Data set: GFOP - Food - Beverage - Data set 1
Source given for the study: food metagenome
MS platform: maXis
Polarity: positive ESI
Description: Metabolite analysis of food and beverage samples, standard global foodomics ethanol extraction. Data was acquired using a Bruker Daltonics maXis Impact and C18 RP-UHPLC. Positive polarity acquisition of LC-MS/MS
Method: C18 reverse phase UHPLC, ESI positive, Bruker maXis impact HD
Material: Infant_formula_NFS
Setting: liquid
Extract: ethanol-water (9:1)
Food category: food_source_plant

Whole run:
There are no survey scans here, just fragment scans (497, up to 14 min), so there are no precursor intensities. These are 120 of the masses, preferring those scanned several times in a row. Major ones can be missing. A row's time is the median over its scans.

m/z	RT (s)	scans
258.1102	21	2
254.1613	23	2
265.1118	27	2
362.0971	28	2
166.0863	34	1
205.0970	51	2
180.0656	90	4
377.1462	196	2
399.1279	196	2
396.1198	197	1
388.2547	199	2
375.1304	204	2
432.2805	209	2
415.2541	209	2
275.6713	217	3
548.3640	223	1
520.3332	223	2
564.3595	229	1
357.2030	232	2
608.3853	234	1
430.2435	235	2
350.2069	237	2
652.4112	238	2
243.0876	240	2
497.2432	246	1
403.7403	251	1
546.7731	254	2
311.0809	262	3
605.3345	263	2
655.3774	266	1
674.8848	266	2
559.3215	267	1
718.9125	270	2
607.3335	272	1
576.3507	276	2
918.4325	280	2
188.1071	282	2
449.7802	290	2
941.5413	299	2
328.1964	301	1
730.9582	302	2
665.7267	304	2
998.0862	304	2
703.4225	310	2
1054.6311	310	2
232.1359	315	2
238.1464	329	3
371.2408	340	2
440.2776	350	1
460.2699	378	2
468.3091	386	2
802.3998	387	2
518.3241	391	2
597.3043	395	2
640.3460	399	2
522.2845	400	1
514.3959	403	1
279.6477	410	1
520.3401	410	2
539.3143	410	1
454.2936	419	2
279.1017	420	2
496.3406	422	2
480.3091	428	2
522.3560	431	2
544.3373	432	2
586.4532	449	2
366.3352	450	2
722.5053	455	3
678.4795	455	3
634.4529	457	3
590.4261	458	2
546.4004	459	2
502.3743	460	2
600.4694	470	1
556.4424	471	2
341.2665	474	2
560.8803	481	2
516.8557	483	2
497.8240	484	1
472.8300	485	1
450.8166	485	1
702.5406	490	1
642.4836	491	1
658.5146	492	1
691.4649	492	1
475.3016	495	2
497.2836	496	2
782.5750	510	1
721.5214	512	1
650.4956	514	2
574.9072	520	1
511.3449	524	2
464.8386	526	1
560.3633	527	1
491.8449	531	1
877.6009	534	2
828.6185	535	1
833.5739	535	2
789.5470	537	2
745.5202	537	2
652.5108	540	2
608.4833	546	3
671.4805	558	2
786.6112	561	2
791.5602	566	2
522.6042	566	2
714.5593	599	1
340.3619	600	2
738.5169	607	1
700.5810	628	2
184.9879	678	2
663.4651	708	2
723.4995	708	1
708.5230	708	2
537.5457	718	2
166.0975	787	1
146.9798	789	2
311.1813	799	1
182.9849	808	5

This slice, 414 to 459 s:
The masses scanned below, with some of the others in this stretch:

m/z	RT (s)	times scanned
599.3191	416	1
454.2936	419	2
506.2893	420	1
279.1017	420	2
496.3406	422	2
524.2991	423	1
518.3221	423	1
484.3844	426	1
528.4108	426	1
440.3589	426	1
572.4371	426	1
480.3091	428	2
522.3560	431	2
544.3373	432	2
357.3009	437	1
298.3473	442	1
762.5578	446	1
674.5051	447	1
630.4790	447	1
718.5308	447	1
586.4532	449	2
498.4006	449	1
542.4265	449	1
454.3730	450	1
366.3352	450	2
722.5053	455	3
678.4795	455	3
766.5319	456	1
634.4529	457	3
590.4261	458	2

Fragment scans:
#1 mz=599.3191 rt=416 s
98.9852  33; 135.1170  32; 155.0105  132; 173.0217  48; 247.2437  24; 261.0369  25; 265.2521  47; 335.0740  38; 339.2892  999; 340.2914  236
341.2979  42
C27H52O12P+; most likely C27H51O12P as [M+H]+. No structure assigned. Class: Glycerophospholipids.
Peaks: 155.0105 C3H8O5P+; 173.0217 C3H10O6P+; 265.2521 C18H33O+; 339.2892 C21H39O3+

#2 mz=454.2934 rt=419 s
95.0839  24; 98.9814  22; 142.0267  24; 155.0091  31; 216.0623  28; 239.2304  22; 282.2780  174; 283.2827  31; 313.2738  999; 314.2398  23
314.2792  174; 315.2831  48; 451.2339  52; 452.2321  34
LPE 16:0, C21H44NO7P, [M+H]+; lysophosphatidylethanolamine by its class-specific fragments.
Peaks: 282.2780 C18H36NO+ loss of C3H9O6P; 313.2738 C19H37O3+ loss of C2H8NO4P

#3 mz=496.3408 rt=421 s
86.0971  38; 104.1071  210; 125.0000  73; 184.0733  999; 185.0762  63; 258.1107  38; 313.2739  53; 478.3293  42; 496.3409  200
LPC 16:0, C24H50NO7P, [M+H]+; lysophosphatidylcholine by its class-specific fragments. The spectrum gives chain length, not branching or attachment site.
Peaks: 104.1071 C5H14NO+; 125.0000 C2H6O4P+; 184.0733 C5H15NO4P+; 313.2739 C19H37O3+ loss of C5H14NO4P; 478.3293 C24H49NO6P+ loss of H2O; 496.3409 C24H51NO7P+ precursor

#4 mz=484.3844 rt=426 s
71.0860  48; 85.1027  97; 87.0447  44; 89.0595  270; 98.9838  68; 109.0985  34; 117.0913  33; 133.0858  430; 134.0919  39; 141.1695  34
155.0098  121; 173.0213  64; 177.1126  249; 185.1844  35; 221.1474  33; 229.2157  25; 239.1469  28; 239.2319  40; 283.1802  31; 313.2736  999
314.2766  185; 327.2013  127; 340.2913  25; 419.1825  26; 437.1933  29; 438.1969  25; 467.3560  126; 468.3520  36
C24H54NO8+; most likely C24H50O8 as [M+NH4]+. No structure assigned.

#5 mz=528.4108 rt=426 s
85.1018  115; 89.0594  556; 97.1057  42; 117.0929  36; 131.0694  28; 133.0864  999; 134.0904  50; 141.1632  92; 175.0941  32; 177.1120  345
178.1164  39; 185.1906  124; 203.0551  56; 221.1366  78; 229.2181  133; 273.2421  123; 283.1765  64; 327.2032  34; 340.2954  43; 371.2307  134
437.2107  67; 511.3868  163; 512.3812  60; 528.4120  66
Tentatively CCCCCCCCCCOCCOCCOCCOCCOCCOCCOCCOCCO or a related isomer (C26H54O9, [M+NH4]+). Class: Organooxygen compounds.
Peaks: 85.1018 C6H13+; 89.0594 C4H9O2+; 141.1632 C10H21+; 177.1120 C8H17O4+; 185.1906 C12H25O+; 203.0551 C8H11O6+; 273.2421 C16H33O3+; 283.1765 C12H27O7+; 512.3812 C25H54NO9+ loss of CH4; 528.4120 C26H58NO9+ precursor

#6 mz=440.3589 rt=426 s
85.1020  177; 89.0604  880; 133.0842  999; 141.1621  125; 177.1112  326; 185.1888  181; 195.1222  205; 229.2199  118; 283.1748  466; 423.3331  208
C22H50NO7+; most likely C22H46O7 as [M+NH4]+. No structure assigned. Class: Organooxygen compounds.
Peaks: 85.1020 C6H13+; 89.0604 C4H9O2+; 177.1112 C8H17O4+; 195.1222 C8H19O5+; 283.1748 C12H27O7+ loss of C10H23N; 423.3331 C22H47O7+ loss of NH3
Possible structures for C22H46O7 [M+NH4]+ (probability): CCCCCCCCCCOCCOCCOCCOCCOCCOCCO 0.45; CC(C)CCCCCCCOCCOCCOCCOCCOCCOCCO 0.06; other 0.49

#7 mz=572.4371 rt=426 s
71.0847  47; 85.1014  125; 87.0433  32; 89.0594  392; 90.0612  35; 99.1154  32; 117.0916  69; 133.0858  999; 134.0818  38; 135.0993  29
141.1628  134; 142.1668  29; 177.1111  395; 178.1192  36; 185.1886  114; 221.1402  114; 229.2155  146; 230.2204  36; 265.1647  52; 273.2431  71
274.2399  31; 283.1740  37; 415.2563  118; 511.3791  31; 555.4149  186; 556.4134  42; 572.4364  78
Tentatively CCCCCCCCCCOCCOCCOCCOCCOCCOCCOCCOCCOCCO or a related isomer (C28H58O10, [M+NH4]+). Class: Organooxygen compounds.
Peaks: 71.0847 C5H11+; 85.1014 C6H13+; 89.0594 C4H9O2+; 117.0916 C6H13O2+; 141.1628 C10H21+; 177.1111 C8H17O4+; 221.1402 C13H19NO2+•; 229.2155 C14H29O2+; 265.1647 C12H25O6+; 273.2431 C16H33O3+; 572.4364 C28H62NO10+ precursor

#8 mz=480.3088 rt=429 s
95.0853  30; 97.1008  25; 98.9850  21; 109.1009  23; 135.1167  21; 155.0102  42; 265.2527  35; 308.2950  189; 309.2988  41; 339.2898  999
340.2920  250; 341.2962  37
LPE 18:1, C23H46NO7P, [M+H]+; lysophosphatidylethanolamine by its class-specific fragments. The chain is known only by its carbons and double bonds.
Peaks: 155.0102 C3H8O5P+; 308.2950 C20H38NO+ loss of C3H9O6P; 339.2898 C21H39O3+ loss of C2H8NO4P

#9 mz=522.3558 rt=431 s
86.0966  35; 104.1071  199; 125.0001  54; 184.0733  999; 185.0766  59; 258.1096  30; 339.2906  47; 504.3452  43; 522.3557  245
Lipid: LPC 18:1 (C26H52NO7P, [M+H]+). Double-bond position and branching are not determined.
Peaks: 104.1071 C5H14NO+; 125.0001 C2H6O4P+; 184.0733 C5H15NO4P+; 339.2906 C21H39O3+ loss of C5H14NO4P; 504.3452 C26H51NO6P+ loss of H2O; 522.3557 C26H53NO7P+ precursor

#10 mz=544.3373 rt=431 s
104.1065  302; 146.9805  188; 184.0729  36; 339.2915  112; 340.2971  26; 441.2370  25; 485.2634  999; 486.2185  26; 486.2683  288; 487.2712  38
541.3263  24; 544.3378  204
Elutes with scan 9, and together they fit one molecule, C26H52NO7P, as [M+H]+ there and [M+Na]+ here. That would make the ion C26H52NNaO7P+.
Peaks: 104.1065 C5H14NO+; 339.2915 C24H37N+•; 485.2634 C23H43NaO7P+ loss of C3H9N; 544.3378 C26H52NNaO7P+ precursor

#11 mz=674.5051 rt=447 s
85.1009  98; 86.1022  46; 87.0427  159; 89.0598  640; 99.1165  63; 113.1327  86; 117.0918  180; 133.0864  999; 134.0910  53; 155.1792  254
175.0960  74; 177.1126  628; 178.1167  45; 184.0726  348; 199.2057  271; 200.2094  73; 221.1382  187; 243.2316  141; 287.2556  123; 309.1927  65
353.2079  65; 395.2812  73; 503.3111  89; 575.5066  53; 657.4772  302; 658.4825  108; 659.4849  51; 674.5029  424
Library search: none. No confident formula. Mass differences fit NH3 to 657.4772. Fragments with one fitting formula: 155.1792 C11H23+, 117.0918 C6H13O2+, 113.1327 C8H17+, 99.1165 C7H15+, 89.0598 C4H9O2+, 85.1009 C6H13+.

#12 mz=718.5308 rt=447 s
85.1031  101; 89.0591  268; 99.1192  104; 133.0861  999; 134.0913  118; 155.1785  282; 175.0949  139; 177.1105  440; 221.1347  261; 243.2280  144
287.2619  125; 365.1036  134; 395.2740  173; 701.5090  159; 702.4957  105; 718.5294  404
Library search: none. No confident formula. Fragments with one fitting formula: 155.1785 C11H23+, 89.0591 C4H9O2+.

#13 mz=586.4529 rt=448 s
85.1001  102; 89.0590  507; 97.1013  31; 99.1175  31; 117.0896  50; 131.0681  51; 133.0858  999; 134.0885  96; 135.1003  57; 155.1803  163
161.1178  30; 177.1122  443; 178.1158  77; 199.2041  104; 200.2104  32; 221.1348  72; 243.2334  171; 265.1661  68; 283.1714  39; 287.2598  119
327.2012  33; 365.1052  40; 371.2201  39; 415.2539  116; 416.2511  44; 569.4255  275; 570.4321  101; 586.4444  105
Tentatively CCCCCCCCCCCOCCOCCOCCOCCOCCOCCOCCOCCOCCO or a related isomer (C29H60O10, [M+NH4]+). Class: Organooxygen compounds.
Peaks: 89.0590 C4H9O2+; 155.1803 C11H23+; 177.1122 C8H17O4+; 287.2598 C20H33N+•; 415.2539 C18H39O10+ loss of C11H25N; 416.2511 C17H38NO10+ loss of C12H26; 569.4255 C29H61O10+ loss of NH3

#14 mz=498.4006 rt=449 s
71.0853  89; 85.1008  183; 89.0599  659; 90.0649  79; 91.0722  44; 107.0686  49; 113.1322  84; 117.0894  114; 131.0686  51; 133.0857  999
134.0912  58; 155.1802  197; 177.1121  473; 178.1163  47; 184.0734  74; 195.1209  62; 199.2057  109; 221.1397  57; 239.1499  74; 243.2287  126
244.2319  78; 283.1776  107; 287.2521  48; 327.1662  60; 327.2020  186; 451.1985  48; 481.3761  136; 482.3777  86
Tentatively CCCCCCCCCCCOCCOCCOCCOCCOCCOCCOCCO or a related isomer (C25H52O8, [M+NH4]+).
Peaks: 71.0853 C5H11+; 85.1008 C6H13+; 89.0599 C4H9O2+; 113.1322 C8H17+; 155.1802 C11H23+; 177.1121 C8H17O4+; 199.2057 C13H27O+; 239.1499 C10H23O6+; 327.2020 C14H31O8+ loss of C11H25N

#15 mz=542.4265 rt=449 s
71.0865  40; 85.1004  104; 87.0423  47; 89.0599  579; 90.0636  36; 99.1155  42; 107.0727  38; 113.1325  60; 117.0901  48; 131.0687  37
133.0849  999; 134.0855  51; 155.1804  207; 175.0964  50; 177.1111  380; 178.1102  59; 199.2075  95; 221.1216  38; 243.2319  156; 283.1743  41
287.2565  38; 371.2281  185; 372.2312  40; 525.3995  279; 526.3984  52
Tentative composition C27H60NO9+. This spectrum alone may not be enough to confirm it.
Peaks: 85.1004 C6H13+; 89.0599 C4H9O2+; 113.1325 C8H17+; 117.0901 C6H13O2+; 175.0964 C8H15O4+; 177.1111 C8H17O4+; 243.2319 C15H31O2+; 283.1743 C12H27O7+; 371.2281 C16H35O9+ loss of C11H25N; 525.3995 C27H57O9+ loss of NH3
Possible structures for C27H56O9 [M+NH4]+ (probability): CCCOC(C)COC(C)COC(C)COC(C)COC(C)COC(C)COC(C)COC(C)CO 0.11; CC(O)COC(C)COC(C)COC(C)COC(C)COC(C)COC(C)COC(C)COC(C)C (in silico) 0.08; other 0.81

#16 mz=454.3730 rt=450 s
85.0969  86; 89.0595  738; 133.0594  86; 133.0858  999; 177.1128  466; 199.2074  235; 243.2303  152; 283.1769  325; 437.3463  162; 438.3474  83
Tentatively CCCCCCCCCCCOCCOCCOCCOCCOCCOCCO or a related isomer (C23H48O7, [M+NH4]+). Class: Organooxygen compounds.
Peaks: 89.0595 C4H9O2+; 177.1128 C8H17O4+; 437.3463 C23H49O7+ loss of NH3

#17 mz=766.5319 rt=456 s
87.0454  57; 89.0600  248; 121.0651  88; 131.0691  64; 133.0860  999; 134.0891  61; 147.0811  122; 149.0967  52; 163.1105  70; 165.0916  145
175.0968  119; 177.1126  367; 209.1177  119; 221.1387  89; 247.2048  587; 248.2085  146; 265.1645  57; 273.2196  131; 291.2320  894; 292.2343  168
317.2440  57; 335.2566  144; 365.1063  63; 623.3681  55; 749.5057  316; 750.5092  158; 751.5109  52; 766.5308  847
Tentative composition C39H76NO13+.
Peaks: 89.0600 C4H9O2+; 121.0651 C8H9O+; 147.0811 C10H11O+; 149.0967 C10H13O+; 165.0916 C10H13O2+; 175.0968 C8H15O4+; 177.1126 C8H17O4+; 209.1177 C12H17O3+; 221.1387 C10H21O5+; 247.2048 C17H27O+; 265.1645 C12H25O6+; 291.2320 C19H31O2+; 335.2566 C21H35O3+; 365.1063 C14H21O11+; 749.5057 C39H73O13+ loss of NH3; 766.5308 C39H76NO13+ precursor
Possible structures for C39H72O13 [M+NH4]+ (probability): CCCCCCCCCc1ccc(OCCOCCOCCOCCOCCOCCOCCOCCOCCOCCOCCOCCO)cc1 0.48; other 0.52

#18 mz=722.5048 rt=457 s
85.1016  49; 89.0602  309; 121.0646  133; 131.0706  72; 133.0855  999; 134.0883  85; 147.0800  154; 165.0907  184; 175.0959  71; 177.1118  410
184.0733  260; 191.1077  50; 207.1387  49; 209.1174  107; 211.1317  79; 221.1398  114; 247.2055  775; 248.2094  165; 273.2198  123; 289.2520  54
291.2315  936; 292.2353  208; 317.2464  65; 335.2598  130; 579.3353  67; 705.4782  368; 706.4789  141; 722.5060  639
Tentatively CCCCCCCCCc1ccc(OCCOCCOCCOCCOCCOCCOCCOCCOCCOCCOCCO)cc1 or a related isomer (C37H68O12, [M+NH4]+).
Peaks: 85.1016 C6H13+; 89.0602 C4H9O2+; 121.0646 C8H9O+; 131.0706 C6H11O3+; 147.0800 C10H11O+; 165.0907 C10H13O2+; 175.0959 C8H15O4+; 177.1118 C8H17O4+; 207.1387 C13H19O2+; 209.1174 C12H17O3+; 211.1317 C12H19O3+; 221.1398 C13H19NO2+•; 247.2055 C17H27O+; 273.2198 C19H29O+; 289.2520 C20H33O+; 291.2315 C19H31O2+; 317.2464 C21H33O2+; 335.2598 C24H33N+•; 579.3353 C28H51O12+ loss of C9H21N; 705.4782 C37H69O12+ loss of NH3; 722.5060 C37H72NO12+ precursor
Possible structures for C37H68O12 [M+NH4]+ (probability): CCCCCCCCCc1ccc(OCCOCCOCCOCCOCCOCCOCCOCCOCCOCCOCCO)cc1 0.27; CCCCCCC(C)(C)c1ccc(OCCOCCOCCOCCOCCOCCOCCOCCOCCOCCOCCO)cc1 0.14; CCC(C)CCC(CC)c1ccc(OCCOCCOCCOCCOCCOCCOCCOCCOCCOCCOCCO)cc1 0.03; other 0.56

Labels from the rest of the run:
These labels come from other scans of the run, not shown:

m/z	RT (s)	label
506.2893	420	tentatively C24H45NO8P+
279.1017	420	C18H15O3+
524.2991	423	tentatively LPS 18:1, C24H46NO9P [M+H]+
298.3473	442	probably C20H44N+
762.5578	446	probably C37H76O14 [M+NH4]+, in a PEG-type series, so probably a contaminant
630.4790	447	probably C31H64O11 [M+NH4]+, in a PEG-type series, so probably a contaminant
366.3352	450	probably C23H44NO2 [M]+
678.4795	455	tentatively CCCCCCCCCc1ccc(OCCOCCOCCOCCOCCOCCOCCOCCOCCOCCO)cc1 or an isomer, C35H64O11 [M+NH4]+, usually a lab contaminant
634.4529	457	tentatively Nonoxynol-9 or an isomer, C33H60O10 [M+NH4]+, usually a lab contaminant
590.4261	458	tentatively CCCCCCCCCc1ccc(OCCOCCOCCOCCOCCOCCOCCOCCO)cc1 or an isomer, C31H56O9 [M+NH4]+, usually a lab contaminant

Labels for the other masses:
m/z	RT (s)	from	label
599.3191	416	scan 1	probably C27H51O12P [M+H]+
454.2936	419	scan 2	LPE 16:0, C21H44NO7P [M+H]+
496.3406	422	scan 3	LPC 16:0, C24H50NO7P [M+H]+
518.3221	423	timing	probably [M+Na]+ of the molecule that gives 496.3406 (LPC 16:0)
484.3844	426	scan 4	probably C24H50O8 [M+NH4]+
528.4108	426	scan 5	tentatively CCCCCCCCCCOCCOCCOCCOCCOCCOCCOCCOCCO or an isomer, C26H54O9 [M+NH4]+, usually a lab contaminant
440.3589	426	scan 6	probably C22H46O7 [M+NH4]+
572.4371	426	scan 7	tentatively CCCCCCCCCCOCCOCCOCCOCCOCCOCCOCCOCCOCCO or an isomer, C28H58O10 [M+NH4]+, usually a lab contaminant
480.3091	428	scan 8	LPE 18:1, C23H46NO7P [M+H]+
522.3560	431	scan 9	LPC 18:1, C26H52NO7P [M+H]+
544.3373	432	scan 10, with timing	probably [M+Na]+ of the molecule that gives 522.3560 (LPC 18:1)
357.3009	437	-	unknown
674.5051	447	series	probably a PEG-type polymer or detergent, one of a series with steps of C2H4O
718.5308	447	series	probably a PEG-type polymer or detergent, one of a series with steps of C2H4O
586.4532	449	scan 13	tentatively CCCCCCCCCCCOCCOCCOCCOCCOCCOCCOCCOCCOCCO or an isomer, C29H60O10 [M+NH4]+, usually a lab contaminant
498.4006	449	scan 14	tentatively CCCCCCCCCCCOCCOCCOCCOCCOCCOCCOCCO or an isomer, C25H52O8 [M+NH4]+, usually a lab contaminant
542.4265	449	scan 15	tentatively C27H60NO9+, in a PEG-type series, so probably a contaminant
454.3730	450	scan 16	tentatively CCCCCCCCCCCOCCOCCOCCOCCOCCOCCO or an isomer, C23H48O7 [M+NH4]+, usually a lab contaminant
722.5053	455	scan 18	tentatively CCCCCCCCCc1ccc(OCCOCCOCCOCCOCCOCCOCCOCCOCCOCCOCCO)cc1 or an isomer, C37H68O12 [M+NH4]+, usually a lab contaminant
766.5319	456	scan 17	tentatively C39H76NO13+, in a PEG-type series, so probably a contaminant

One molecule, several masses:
- At 422 s, 2 masses probably come from one molecule, LPC 16:0 (C24H50NO7P): 496.3406 [M+H]+ and 518.3221 [M+Na]+.
- At 431 s, 2 masses probably come from one molecule, LPC 18:1 (C26H52NO7P): 522.3560 [M+H]+ and 544.3373 [M+Na]+.